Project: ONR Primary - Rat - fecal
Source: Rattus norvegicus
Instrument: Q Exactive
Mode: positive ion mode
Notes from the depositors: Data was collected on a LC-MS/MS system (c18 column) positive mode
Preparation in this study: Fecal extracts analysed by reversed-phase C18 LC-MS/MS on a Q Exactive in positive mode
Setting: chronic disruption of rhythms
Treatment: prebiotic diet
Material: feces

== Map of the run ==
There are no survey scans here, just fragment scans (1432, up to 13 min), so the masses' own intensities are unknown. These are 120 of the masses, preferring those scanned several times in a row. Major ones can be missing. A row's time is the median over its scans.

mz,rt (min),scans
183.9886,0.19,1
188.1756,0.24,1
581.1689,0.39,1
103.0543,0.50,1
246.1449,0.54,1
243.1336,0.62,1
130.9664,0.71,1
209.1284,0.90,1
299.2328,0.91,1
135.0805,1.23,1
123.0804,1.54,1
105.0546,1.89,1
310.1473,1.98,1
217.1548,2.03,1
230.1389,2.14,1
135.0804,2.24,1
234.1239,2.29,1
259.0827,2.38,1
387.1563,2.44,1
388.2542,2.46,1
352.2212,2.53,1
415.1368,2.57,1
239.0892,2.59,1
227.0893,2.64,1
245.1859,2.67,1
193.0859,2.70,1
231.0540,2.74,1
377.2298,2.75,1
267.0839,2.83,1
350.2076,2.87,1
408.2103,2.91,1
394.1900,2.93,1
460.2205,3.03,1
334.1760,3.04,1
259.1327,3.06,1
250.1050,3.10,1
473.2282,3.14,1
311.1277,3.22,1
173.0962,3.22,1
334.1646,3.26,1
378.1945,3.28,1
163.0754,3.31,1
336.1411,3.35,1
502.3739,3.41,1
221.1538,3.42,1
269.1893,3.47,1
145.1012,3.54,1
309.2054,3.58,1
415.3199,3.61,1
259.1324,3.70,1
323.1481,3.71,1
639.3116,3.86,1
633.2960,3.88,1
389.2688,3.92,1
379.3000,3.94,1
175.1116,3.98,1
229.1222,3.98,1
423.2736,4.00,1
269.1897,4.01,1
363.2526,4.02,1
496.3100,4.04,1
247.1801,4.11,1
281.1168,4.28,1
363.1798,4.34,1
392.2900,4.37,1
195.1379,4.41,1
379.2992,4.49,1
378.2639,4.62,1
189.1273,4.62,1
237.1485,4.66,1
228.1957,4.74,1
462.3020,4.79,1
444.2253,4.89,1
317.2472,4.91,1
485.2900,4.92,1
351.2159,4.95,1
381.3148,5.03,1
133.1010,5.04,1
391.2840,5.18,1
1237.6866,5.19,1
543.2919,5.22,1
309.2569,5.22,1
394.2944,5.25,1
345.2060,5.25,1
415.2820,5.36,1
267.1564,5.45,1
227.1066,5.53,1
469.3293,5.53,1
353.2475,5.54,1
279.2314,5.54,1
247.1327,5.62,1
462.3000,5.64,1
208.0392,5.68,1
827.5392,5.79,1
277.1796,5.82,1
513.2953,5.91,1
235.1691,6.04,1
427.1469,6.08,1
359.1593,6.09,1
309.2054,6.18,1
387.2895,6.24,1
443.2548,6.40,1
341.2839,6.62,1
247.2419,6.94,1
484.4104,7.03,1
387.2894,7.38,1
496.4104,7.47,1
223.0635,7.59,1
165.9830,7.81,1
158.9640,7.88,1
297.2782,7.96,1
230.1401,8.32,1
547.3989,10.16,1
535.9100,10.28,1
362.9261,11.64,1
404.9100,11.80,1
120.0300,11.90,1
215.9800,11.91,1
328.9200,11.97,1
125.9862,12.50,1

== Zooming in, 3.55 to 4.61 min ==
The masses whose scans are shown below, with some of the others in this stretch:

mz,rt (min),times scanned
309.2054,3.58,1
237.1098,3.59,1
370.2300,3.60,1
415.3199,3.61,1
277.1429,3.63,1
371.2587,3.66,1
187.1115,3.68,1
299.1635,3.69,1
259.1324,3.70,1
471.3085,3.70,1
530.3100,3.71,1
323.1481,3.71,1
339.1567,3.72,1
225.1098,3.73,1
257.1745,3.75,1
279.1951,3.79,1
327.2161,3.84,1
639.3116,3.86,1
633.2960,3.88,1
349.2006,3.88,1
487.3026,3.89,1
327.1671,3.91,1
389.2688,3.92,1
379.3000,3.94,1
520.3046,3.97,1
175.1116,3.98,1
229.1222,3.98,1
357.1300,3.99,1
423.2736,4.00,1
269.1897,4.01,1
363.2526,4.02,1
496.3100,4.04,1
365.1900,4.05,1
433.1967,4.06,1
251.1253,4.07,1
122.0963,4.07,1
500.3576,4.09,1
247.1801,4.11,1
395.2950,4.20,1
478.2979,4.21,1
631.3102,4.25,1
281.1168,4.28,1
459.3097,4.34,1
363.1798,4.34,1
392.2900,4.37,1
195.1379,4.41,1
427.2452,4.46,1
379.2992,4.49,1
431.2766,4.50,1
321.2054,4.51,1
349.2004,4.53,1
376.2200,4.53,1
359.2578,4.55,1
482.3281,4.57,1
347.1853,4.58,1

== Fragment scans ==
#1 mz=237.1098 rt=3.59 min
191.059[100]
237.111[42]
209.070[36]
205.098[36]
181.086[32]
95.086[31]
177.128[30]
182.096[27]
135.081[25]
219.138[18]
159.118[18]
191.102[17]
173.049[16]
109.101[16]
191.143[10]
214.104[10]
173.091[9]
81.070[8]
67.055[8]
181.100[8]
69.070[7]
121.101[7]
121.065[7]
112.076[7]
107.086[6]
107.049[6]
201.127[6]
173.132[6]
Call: Ion formula probably C11H18NaO4+. This spectrum alone may not be enough to confirm it. Much of the strong signal is not assigned to this ion.

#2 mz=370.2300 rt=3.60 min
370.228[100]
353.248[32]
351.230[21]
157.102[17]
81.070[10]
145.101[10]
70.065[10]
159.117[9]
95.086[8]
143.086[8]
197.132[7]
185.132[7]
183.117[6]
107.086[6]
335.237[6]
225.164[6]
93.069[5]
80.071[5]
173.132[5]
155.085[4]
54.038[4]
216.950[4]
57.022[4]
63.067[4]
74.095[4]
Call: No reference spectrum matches. No formula scored well. Low-mass fragments fit 159.117 C12H15+, 157.102 C12H13+, 155.085 C12H11+, 145.101 C11H13+, 143.086 C11H11+, 107.086 C8H11+, 95.086 C7H11+, 93.069 C7H9+, 81.070 C6H9+, 70.065 C4H8N+. Commonly read as 70.065 (proline immonium), though other structures fit.

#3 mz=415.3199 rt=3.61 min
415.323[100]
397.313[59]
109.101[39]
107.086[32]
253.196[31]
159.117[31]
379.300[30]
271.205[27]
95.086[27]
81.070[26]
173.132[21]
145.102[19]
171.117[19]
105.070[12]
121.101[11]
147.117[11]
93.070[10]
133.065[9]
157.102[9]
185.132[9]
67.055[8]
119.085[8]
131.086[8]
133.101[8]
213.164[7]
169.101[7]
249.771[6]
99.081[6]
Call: The ion is C27H43O3+. Class: Steroids and steroid derivatives.
Annotated peaks: m/z 67.055 C5H7+; m/z 81.070 C6H9+; m/z 93.070 C7H9+; m/z 95.086 C7H11+; m/z 99.081 C6H11O+; m/z 105.070 C8H9+; m/z 107.086 C8H11+; m/z 109.101 C8H13+; m/z 119.085 C9H11+; m/z 121.101 C9H13+; m/z 131.086 C10H11+; m/z 133.065 C9H9O+; m/z 133.101 C10H13+; m/z 145.102 C11H13+; m/z 147.117 C11H15+; m/z 157.102 C12H13+; m/z 159.117 C12H15+; m/z 169.101 C13H13+; m/z 171.117 C13H15+; m/z 173.132 C13H17+; m/z 185.132 C14H17+; m/z 213.164 C16H21+; m/z 253.196 C19H25+ (loss of C8H18O3); m/z 271.205 C19H27O+ (loss of C8H16O2); m/z 379.300 C27H39O+ (loss of 2 H2O); m/z 415.323 precursor

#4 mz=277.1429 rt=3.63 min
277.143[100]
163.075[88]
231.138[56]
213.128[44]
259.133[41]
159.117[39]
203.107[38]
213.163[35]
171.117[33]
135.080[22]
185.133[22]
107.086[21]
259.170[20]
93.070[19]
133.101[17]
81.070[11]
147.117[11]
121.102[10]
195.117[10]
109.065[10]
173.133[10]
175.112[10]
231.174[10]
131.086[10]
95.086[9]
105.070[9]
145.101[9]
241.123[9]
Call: The ion is C16H21O4+. This scan alone may not settle the call.
Annotated peaks: m/z 81.070 C6H9+ (loss of C10H12O4); m/z 93.070 C7H9+ (loss of C9H12O4); m/z 95.086 C7H11+ (loss of C9H10O4); m/z 105.070 C8H9+ (loss of C8H12O4); m/z 107.086 C8H11+ (loss of C8H10O4); m/z 109.065 C7H9O+ (loss of C9H12O3); m/z 121.102 C9H13+ (loss of C7H8O4); m/z 131.086 C10H11+ (loss of C6H10O4); m/z 133.101 C10H13+ (loss of C6H8O4); m/z 135.080 C9H11O+ (loss of C7H10O3); m/z 145.101 C11H13+ (loss of C5H8O4); m/z 147.117 C11H15+ (loss of C5H6O4); m/z 159.117 C12H15+ (loss of C4H6O4); m/z 163.075 C10H11O2+ (loss of C6H10O2); m/z 171.117 C13H15+ (loss of C3H6O4); m/z 173.133 C13H17+ (loss of C3H4O4); m/z 175.112 C12H15O+ (loss of C4H6O3); m/z 185.133 C14H17+ (loss of C2H4O4); m/z 195.117 C15H15+; m/z 203.107 C13H15O2+ (loss of C3H6O2); m/z 213.128 C15H17O+ (loss of CH2O2 + H2O); m/z 231.138 C15H19O2+ (loss of CH2O2); m/z 241.123 C16H17O2+ (loss of 2 H2O); m/z 259.133 C16H19O3+ (loss of H2O); m/z 277.143 precursor

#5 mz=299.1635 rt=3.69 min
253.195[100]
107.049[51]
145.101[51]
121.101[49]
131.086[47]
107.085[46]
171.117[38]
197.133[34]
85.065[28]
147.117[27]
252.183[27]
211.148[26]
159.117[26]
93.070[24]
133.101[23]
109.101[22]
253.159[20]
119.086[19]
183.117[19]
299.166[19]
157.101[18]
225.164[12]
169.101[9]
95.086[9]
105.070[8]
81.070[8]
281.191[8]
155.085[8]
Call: The ion is C19H23O3+.
Annotated peaks: m/z 81.070 C6H9+; m/z 85.065 C5H9O+; m/z 93.070 C7H9+; m/z 95.086 C7H11+; m/z 105.070 C8H9+ (loss of C11H14O3); m/z 107.049 C7H7O+ (loss of C12H16O2); m/z 107.085 C8H11+ (loss of C11H12O3); m/z 109.101 C8H13+ (loss of C11H10O3); m/z 119.086 C9H11+ (loss of C10H12O3); m/z 121.101 C9H13+ (loss of C10H10O3); m/z 131.086 C10H11+ (loss of C9H12O3); m/z 133.101 C10H13+ (loss of C9H10O3); m/z 145.101 C11H13+ (loss of C8H10O3); m/z 147.117 C11H15+ (loss of C8H8O3); m/z 155.085 C12H11+ (loss of C7H12O3); m/z 157.101 C12H13+ (loss of C7H10O3); m/z 159.117 C12H15+ (loss of C7H8O3); m/z 169.101 C13H13+ (loss of C6H10O3); m/z 171.117 C13H15+ (loss of C6H8O3); m/z 183.117 C14H15+ (loss of C5H8O3); m/z 197.133 C15H17+ (loss of C4H6O3); m/z 211.148 C16H19+ (loss of C3H4O3); m/z 225.164 C17H21+ (loss of C2H2O3); m/z 253.159 C18H21O+ (loss of CH2O2); m/z 299.166 precursor

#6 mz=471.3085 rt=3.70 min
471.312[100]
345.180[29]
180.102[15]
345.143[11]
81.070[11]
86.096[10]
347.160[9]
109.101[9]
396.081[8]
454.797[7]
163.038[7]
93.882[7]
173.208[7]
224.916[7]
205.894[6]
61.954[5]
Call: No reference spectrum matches. No formula scored well. Low-mass fragments fit 109.101 C8H13+, 86.096 C5H12N+, 81.070 C6H9+. Commonly read as 86.096 (leucine or isoleucine immonium), though other structures fit.

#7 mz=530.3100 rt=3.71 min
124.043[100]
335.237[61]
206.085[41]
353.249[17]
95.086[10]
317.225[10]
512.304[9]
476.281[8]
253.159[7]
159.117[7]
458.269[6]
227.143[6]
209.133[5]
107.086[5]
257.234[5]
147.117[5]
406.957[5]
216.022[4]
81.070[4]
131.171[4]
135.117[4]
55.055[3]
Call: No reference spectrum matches. No formula scored well. Low-mass fragments fit 159.117 C12H15+, 107.086 C8H11+, 95.086 C7H11+.

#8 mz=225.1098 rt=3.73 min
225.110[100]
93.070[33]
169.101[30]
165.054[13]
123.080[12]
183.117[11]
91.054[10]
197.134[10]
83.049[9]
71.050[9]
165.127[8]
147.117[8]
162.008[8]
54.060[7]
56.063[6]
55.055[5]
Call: Ion formula probably C10H18NaO4+. This spectrum alone may not be enough to confirm it.

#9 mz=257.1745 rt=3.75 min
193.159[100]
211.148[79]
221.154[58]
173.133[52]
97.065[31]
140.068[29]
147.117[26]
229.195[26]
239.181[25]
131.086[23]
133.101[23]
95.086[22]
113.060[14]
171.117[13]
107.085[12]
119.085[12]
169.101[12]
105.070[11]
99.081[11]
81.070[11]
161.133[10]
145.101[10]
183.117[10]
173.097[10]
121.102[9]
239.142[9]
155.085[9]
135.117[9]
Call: Ion formula probably C14H25O4+.
Annotated peaks: m/z 81.070 C6H9+ (loss of C8H16O4); m/z 95.086 C7H11+ (loss of C7H14O4); m/z 97.065 C6H9O+ (loss of C8H16O3); m/z 99.081 C6H11O+ (loss of C8H14O3); m/z 105.070 C8H9+; m/z 107.085 C8H11+ (loss of C6H14O4); m/z 113.060 C6H9O2+ (loss of C8H16O2); m/z 119.085 C9H11+; m/z 121.102 C9H13+ (loss of C5H12O4); m/z 131.086 C10H11+; m/z 133.101 C10H13+; m/z 135.117 C10H15+ (loss of C4H10O4); m/z 145.101 C11H13+; m/z 147.117 C11H15+; m/z 155.085 C12H11+; m/z 161.133 C12H17+; m/z 169.101 C13H13+; m/z 171.117 C13H15+; m/z 173.097 C12H13O+; m/z 173.133 C13H17+; m/z 193.159 C13H21O+ (loss of CH2O2 + H2O); m/z 221.154 C14H21O2+ (loss of 2 H2O)

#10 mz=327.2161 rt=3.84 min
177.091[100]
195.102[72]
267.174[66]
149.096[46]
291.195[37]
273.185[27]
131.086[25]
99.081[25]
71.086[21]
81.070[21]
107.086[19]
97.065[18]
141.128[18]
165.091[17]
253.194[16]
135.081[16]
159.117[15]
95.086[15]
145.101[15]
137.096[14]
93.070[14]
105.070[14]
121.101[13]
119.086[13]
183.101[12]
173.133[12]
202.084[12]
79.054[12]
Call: Ion formula probably C18H31O5+. This scan alone may not settle the call.
Annotated peaks: m/z 71.086 C5H11+; m/z 79.054 C6H7+; m/z 81.070 C6H9+; m/z 93.070 C7H9+; m/z 95.086 C7H11+; m/z 97.065 C6H9O+; m/z 99.081 C6H11O+; m/z 105.070 C8H9+; m/z 107.086 C8H11+; m/z 119.086 C9H11+; m/z 121.101 C9H13+; m/z 131.086 C10H11+; m/z 135.081 C9H11O+ (loss of C9H20O4); m/z 137.096 C9H13O+ (loss of C9H18O4); m/z 141.128 C9H17O+ (loss of C9H14O4); m/z 145.101 C11H13+; m/z 149.096 C10H13O+ (loss of C8H18O4); m/z 159.117 C12H15+; m/z 165.091 C10H13O2+ (loss of C8H18O3); m/z 173.133 C13H17+; m/z 177.091 C11H13O2+; m/z 183.101 C10H15O3+ (loss of C8H16O2); m/z 195.102 C11H15O3+ (loss of C7H16O2); m/z 273.185 C18H25O2+ (loss of 3 H2O); m/z 291.195 C18H27O3+ (loss of 2 H2O)

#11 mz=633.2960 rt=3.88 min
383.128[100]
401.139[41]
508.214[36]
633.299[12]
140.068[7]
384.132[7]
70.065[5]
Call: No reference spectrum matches. Ranked ion formulas (unconfirmed): C39H41N2O6+, score 0.14. Low-mass fragments fit 70.065 C4H8N+.

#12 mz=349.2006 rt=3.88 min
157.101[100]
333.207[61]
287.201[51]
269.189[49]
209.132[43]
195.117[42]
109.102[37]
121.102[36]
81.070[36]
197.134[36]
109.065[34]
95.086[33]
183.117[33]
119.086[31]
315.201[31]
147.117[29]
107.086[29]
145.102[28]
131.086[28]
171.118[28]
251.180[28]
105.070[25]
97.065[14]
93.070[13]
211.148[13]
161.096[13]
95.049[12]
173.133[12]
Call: Ion C20H29O5+, likely [M+H]+ of C20H28O5; structure open.
Annotated peaks: m/z 81.070 C6H9+; m/z 93.070 C7H9+; m/z 95.049 C6H7O+; m/z 95.086 C7H11+; m/z 97.065 C6H9O+; m/z 105.070 C8H9+; m/z 107.086 C8H11+; m/z 109.065 C7H9O+; m/z 109.102 C8H13+; m/z 119.086 C9H11+; m/z 121.102 C9H13+; m/z 131.086 C10H11+; m/z 145.102 C11H13+; m/z 147.117 C11H15+; m/z 157.101 C12H13+ (loss of C8H16O5); m/z 161.096 C11H13O+ (loss of C9H16O4); m/z 171.118 C13H15+ (loss of C7H14O5); m/z 173.133 C13H17+ (loss of C7H12O5); m/z 183.117 C14H15+ (loss of C6H14O5); m/z 197.134 C15H17+ (loss of C5H12O5); m/z 211.148 C16H19+ (loss of C4H10O5); m/z 251.180 C19H23+; m/z 269.189 C19H25O+ (loss of CH4O4); m/z 287.201 C19H27O2+ (loss of CH2O3)

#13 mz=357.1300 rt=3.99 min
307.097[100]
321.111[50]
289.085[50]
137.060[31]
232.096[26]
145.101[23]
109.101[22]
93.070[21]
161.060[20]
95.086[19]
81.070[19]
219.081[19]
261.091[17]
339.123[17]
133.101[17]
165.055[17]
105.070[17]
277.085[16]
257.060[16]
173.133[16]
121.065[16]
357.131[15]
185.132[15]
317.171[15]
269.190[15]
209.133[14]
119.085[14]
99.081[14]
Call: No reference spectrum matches. No formula scored well. Low-mass fragments fit 173.133 C13H17+, 145.101 C11H13+, 133.101 C10H13+, 121.065 C8H9O+, 119.085 C9H11+, 109.101 C8H13+, 105.070 C8H9+, 99.081 C6H11O+, 95.086 C7H11+, 93.070 C7H9+, 81.070 C6H9+.

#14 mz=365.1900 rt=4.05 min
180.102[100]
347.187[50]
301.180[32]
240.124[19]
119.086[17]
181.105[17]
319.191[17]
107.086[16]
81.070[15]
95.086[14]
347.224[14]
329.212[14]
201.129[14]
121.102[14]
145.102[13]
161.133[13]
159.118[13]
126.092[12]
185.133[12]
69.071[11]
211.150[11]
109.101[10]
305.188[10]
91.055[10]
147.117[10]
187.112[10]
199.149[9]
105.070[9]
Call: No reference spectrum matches. No formula scored well. Low-mass fragments fit 161.133 C12H17+, 159.118 C12H15+, 147.117 C11H15+, 145.102 C11H13+, 126.092 C7H12NO+, 121.102 C9H13+, 119.086 C9H11+, 109.101 C8H13+, 107.086 C8H11+, 105.070 C8H9+, 95.086 C7H11+, 91.055 C7H7+, 81.070 C6H9+.

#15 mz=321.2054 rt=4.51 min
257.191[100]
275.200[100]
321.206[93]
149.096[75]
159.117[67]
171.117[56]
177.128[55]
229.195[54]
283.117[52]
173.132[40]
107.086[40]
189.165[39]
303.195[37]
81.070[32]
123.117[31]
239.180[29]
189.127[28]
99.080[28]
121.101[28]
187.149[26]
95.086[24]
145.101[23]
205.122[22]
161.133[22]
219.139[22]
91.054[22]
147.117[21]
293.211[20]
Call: Ion C19H29O4+, likely [M+H]+ of C19H28O4; structure open.
Annotated peaks: m/z 81.070 C6H9+; m/z 91.054 C7H7+; m/z 95.086 C7H11+; m/z 99.080 C6H11O+; m/z 107.086 C8H11+; m/z 121.101 C9H13+; m/z 123.117 C9H15+ (loss of C10H14O4); m/z 145.101 C11H13+ (loss of C8H16O4); m/z 147.117 C11H15+ (loss of C8H14O4); m/z 149.096 C10H13O+ (loss of C9H16O3); m/z 159.117 C12H15+ (loss of C7H14O4); m/z 161.133 C12H17+ (loss of C7H12O4); m/z 171.117 C13H15+ (loss of C6H14O4); m/z 173.132 C13H17+ (loss of C6H12O4); m/z 177.128 C12H17O+ (loss of C7H12O3); m/z 187.149 C14H19+ (loss of C5H10O4); m/z 189.127 C13H17O+ (loss of C6H12O3); m/z 189.165 C14H21+ (loss of C5H8O4); m/z 205.122 C13H17O2+ (loss of C6H12O2); m/z 219.139 C14H19O2+ (loss of C5H10O2); m/z 229.195 C17H25+ (loss of C2H4O4); m/z 239.180 C18H23+; m/z 257.191 C18H25O+ (loss of CH2O2 + H2O); m/z 275.200 C18H27O2+ (loss of CH2O2); m/z 293.211 C18H29O3+ (loss of CO); m/z 303.195 C19H27O3+ (loss of H2O); m/z 321.206 precursor

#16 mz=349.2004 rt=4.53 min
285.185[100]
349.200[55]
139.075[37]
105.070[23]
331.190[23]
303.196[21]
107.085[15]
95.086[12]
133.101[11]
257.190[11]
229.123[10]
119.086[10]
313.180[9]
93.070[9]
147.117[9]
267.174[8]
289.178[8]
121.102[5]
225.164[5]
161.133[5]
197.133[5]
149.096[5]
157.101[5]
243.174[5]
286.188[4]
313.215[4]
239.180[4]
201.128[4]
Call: Ion C20H29O5+, likely [M+H]+ of C20H28O5; structure open.
Annotated peaks: m/z 93.070 C7H9+; m/z 95.086 C7H11+; m/z 105.070 C8H9+; m/z 107.085 C8H11+; m/z 119.086 C9H11+; m/z 121.102 C9H13+; m/z 133.101 C10H13+; m/z 139.075 C8H11O2+; m/z 147.117 C11H15+; m/z 149.096 C10H13O+; m/z 157.101 C12H13+ (loss of C8H16O5); m/z 161.133 C12H17+ (loss of C8H12O5); m/z 197.133 C15H17+ (loss of C5H12O5); m/z 225.164 C17H21+ (loss of C3H8O5); m/z 229.123 C15H17O2+ (loss of C5H12O3); m/z 239.180 C18H23+ (loss of C2H6O5); m/z 243.174 C17H23O+ (loss of C3H6O4); m/z 257.190 C18H25O+ (loss of C2H4O4); m/z 267.174 C19H23O+; m/z 285.185 C19H25O2+ (loss of CH2O2 + H2O); m/z 303.196 C19H27O3+ (loss of CH2O2); m/z 313.180 C20H25O3+ (loss of 2 H2O); m/z 331.190 C20H27O4+ (loss of H2O); m/z 349.200 precursor

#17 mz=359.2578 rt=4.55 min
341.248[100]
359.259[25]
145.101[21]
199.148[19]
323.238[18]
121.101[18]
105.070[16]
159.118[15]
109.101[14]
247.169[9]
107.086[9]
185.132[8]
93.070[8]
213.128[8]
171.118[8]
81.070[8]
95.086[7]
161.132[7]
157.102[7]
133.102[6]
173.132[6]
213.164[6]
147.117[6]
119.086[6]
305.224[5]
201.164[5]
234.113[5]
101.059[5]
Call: Level 3: related to the [M+H-2H2O]+ ion of Muricholic acid, CC(CCC(=O)O)C1CCC2C3C(O)C(O)C4CC(O)CCC4(C)C3CCC12C, with -CH2 (-14.0157 Da). Ion formula C23H35O3+. The formula is firmer than the structure.
Annotated peaks: m/z 81.070 C6H9+; m/z 93.070 C7H9+; m/z 95.086 C7H11+; m/z 101.059 C5H9O2+; m/z 105.070 C8H9+; m/z 107.086 C8H11+; m/z 109.101 C8H13+; m/z 119.086 C9H11+; m/z 121.101 C9H13+; m/z 133.102 C10H13+; m/z 145.101 C11H13+; m/z 147.117 C11H15+; m/z 157.102 C12H13+; m/z 159.118 C12H15+; m/z 161.132 C12H17+ (loss of C11H18O3); m/z 171.118 C13H15+ (loss of C10H20O3); m/z 173.132 C13H17+ (loss of C10H18O3); m/z 185.132 C14H17+ (loss of C9H18O3); m/z 199.148 C15H19+ (loss of C8H16O3); m/z 201.164 C15H21+ (loss of C8H14O3); m/z 213.128 C15H17O+ (loss of C8H18O2); m/z 213.164 C16H21+ (loss of C7H14O3); m/z 323.238 C23H31O+ (loss of 2 H2O); m/z 341.248 C23H33O2+ (loss of H2O); m/z 359.259 precursor

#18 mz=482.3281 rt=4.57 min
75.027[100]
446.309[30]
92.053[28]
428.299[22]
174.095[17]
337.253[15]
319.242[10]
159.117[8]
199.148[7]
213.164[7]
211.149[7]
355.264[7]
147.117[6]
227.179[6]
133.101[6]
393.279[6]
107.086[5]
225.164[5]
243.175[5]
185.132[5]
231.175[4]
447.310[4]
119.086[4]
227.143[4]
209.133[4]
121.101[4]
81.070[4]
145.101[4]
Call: Ion C27H48NO4S+, likely [M+H]+ of C27H47NO4S; structure open. Class: Steroids and steroid derivatives.
Annotated peaks: m/z 75.027 C3H7S+; m/z 81.070 C6H9+; m/z 92.053 C3H10NS+; m/z 107.086 C8H11+; m/z 119.086 C9H11+; m/z 121.101 C9H13+; m/z 133.101 C10H13+; m/z 145.101 C11H13+; m/z 147.117 C11H15+; m/z 159.117 C12H15+; m/z 174.095 C8H16NOS+; m/z 185.132 C14H17+; m/z 199.148 C15H19+; m/z 209.133 C16H17+; m/z 211.149 C16H19+; m/z 213.164 C16H21+; m/z 225.164 C17H21+; m/z 227.143 C16H19O+; m/z 227.179 C17H23+; m/z 231.175 C16H23O+; m/z 243.175 C17H23O+; m/z 319.242 C24H31+; m/z 337.253 C24H33O+; m/z 355.264 C24H35O2+; m/z 428.299 C27H42NOS+ (loss of 3 H2O); m/z 446.309 C27H44NO2S+ (loss of 2 H2O)
Chance of each structure for C27H47NO4S [M+H]+: 0.45 CSCCNC(=O)CCC(C)C1CCC2C3C(O)CC4CC(O)CCC4(C)C3CC(O)C12C; 0.14 CSCCNC(=O)CCC(C)C1CCC2C3C(O)C(O)C4CC(O)CCC4(C)C3CCC12C; 0.03 CSCCNC(=O)CCC(C)C1C(O)CC2C3C(O)CC4CC(O)CCC4(C)C3CCC21C (in silico); 0.38 none of these

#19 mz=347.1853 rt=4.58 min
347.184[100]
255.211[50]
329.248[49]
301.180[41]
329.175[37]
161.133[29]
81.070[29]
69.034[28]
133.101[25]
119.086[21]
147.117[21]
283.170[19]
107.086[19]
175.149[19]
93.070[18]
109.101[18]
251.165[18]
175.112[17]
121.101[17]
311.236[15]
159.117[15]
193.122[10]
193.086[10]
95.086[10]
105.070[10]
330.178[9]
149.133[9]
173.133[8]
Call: The ion is C20H27O5+.
Annotated peaks: m/z 69.034 C4H5O+; m/z 81.070 C6H9+; m/z 93.070 C7H9+; m/z 95.086 C7H11+; m/z 105.070 C8H9+; m/z 107.086 C8H11+; m/z 109.101 C8H13+; m/z 119.086 C9H11+; m/z 121.101 C9H13+; m/z 133.101 C10H13+; m/z 147.117 C11H15+; m/z 149.133 C11H17+ (loss of C9H10O5); m/z 159.117 C12H15+ (loss of C8H12O5); m/z 161.133 C12H17+ (loss of C8H10O5); m/z 173.133 C13H17+ (loss of C7H10O5); m/z 175.112 C12H15O+ (loss of C8H12O4); m/z 175.149 C13H19+ (loss of C7H8O5); m/z 193.086 C11H13O3+ (loss of C9H14O2); m/z 193.122 C12H17O2+ (loss of C8H10O3); m/z 251.165 C15H23O3+ (loss of C5H4O2); m/z 283.170 C19H23O2+ (loss of CH2O2 + H2O); m/z 301.180 C19H25O3+ (loss of CH2O2); m/z 329.175 C20H25O4+ (loss of H2O); m/z 347.184 precursor

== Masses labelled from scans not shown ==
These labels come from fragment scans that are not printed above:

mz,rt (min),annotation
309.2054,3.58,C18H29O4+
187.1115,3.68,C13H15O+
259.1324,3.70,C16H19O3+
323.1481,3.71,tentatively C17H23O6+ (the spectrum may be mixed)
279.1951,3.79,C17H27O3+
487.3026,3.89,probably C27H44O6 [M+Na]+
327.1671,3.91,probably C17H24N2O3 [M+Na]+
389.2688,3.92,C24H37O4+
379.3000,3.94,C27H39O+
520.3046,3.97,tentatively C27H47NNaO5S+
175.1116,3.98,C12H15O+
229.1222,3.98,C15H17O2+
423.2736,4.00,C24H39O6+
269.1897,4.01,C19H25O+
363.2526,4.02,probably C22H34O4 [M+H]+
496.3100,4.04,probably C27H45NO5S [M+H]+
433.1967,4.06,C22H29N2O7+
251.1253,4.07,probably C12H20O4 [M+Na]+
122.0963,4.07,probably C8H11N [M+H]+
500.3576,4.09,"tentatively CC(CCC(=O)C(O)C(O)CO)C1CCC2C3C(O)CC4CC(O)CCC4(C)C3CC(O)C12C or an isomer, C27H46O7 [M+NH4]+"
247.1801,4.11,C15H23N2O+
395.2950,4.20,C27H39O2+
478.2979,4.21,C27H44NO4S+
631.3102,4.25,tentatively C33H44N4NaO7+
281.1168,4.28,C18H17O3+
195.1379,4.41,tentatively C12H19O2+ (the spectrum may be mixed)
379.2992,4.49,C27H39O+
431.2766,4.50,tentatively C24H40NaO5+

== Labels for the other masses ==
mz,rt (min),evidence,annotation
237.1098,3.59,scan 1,tentatively C11H18NaO4+ (the spectrum may be mixed)
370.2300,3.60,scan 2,unknown
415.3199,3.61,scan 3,C27H43O3+
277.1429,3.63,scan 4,probably C16H21O4+
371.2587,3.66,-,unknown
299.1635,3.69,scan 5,C19H23O3+
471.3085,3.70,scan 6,unknown
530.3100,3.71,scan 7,unknown
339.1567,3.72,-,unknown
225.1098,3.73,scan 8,tentatively C10H18NaO4+
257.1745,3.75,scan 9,tentatively C14H25O4+
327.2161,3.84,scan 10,tentatively C18H31O5+
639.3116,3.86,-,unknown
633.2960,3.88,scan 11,unknown
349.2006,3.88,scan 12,probably C20H28O5 [M+H]+
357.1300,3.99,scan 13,unknown
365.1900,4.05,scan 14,unknown
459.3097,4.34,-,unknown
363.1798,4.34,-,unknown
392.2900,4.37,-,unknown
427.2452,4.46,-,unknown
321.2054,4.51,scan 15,probably C19H28O4 [M+H]+
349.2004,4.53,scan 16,probably C20H28O5 [M+H]+
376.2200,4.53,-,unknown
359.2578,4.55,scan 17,C23H35O3+
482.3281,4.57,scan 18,probably C27H47NO4S [M+H]+
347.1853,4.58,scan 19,C20H27O5+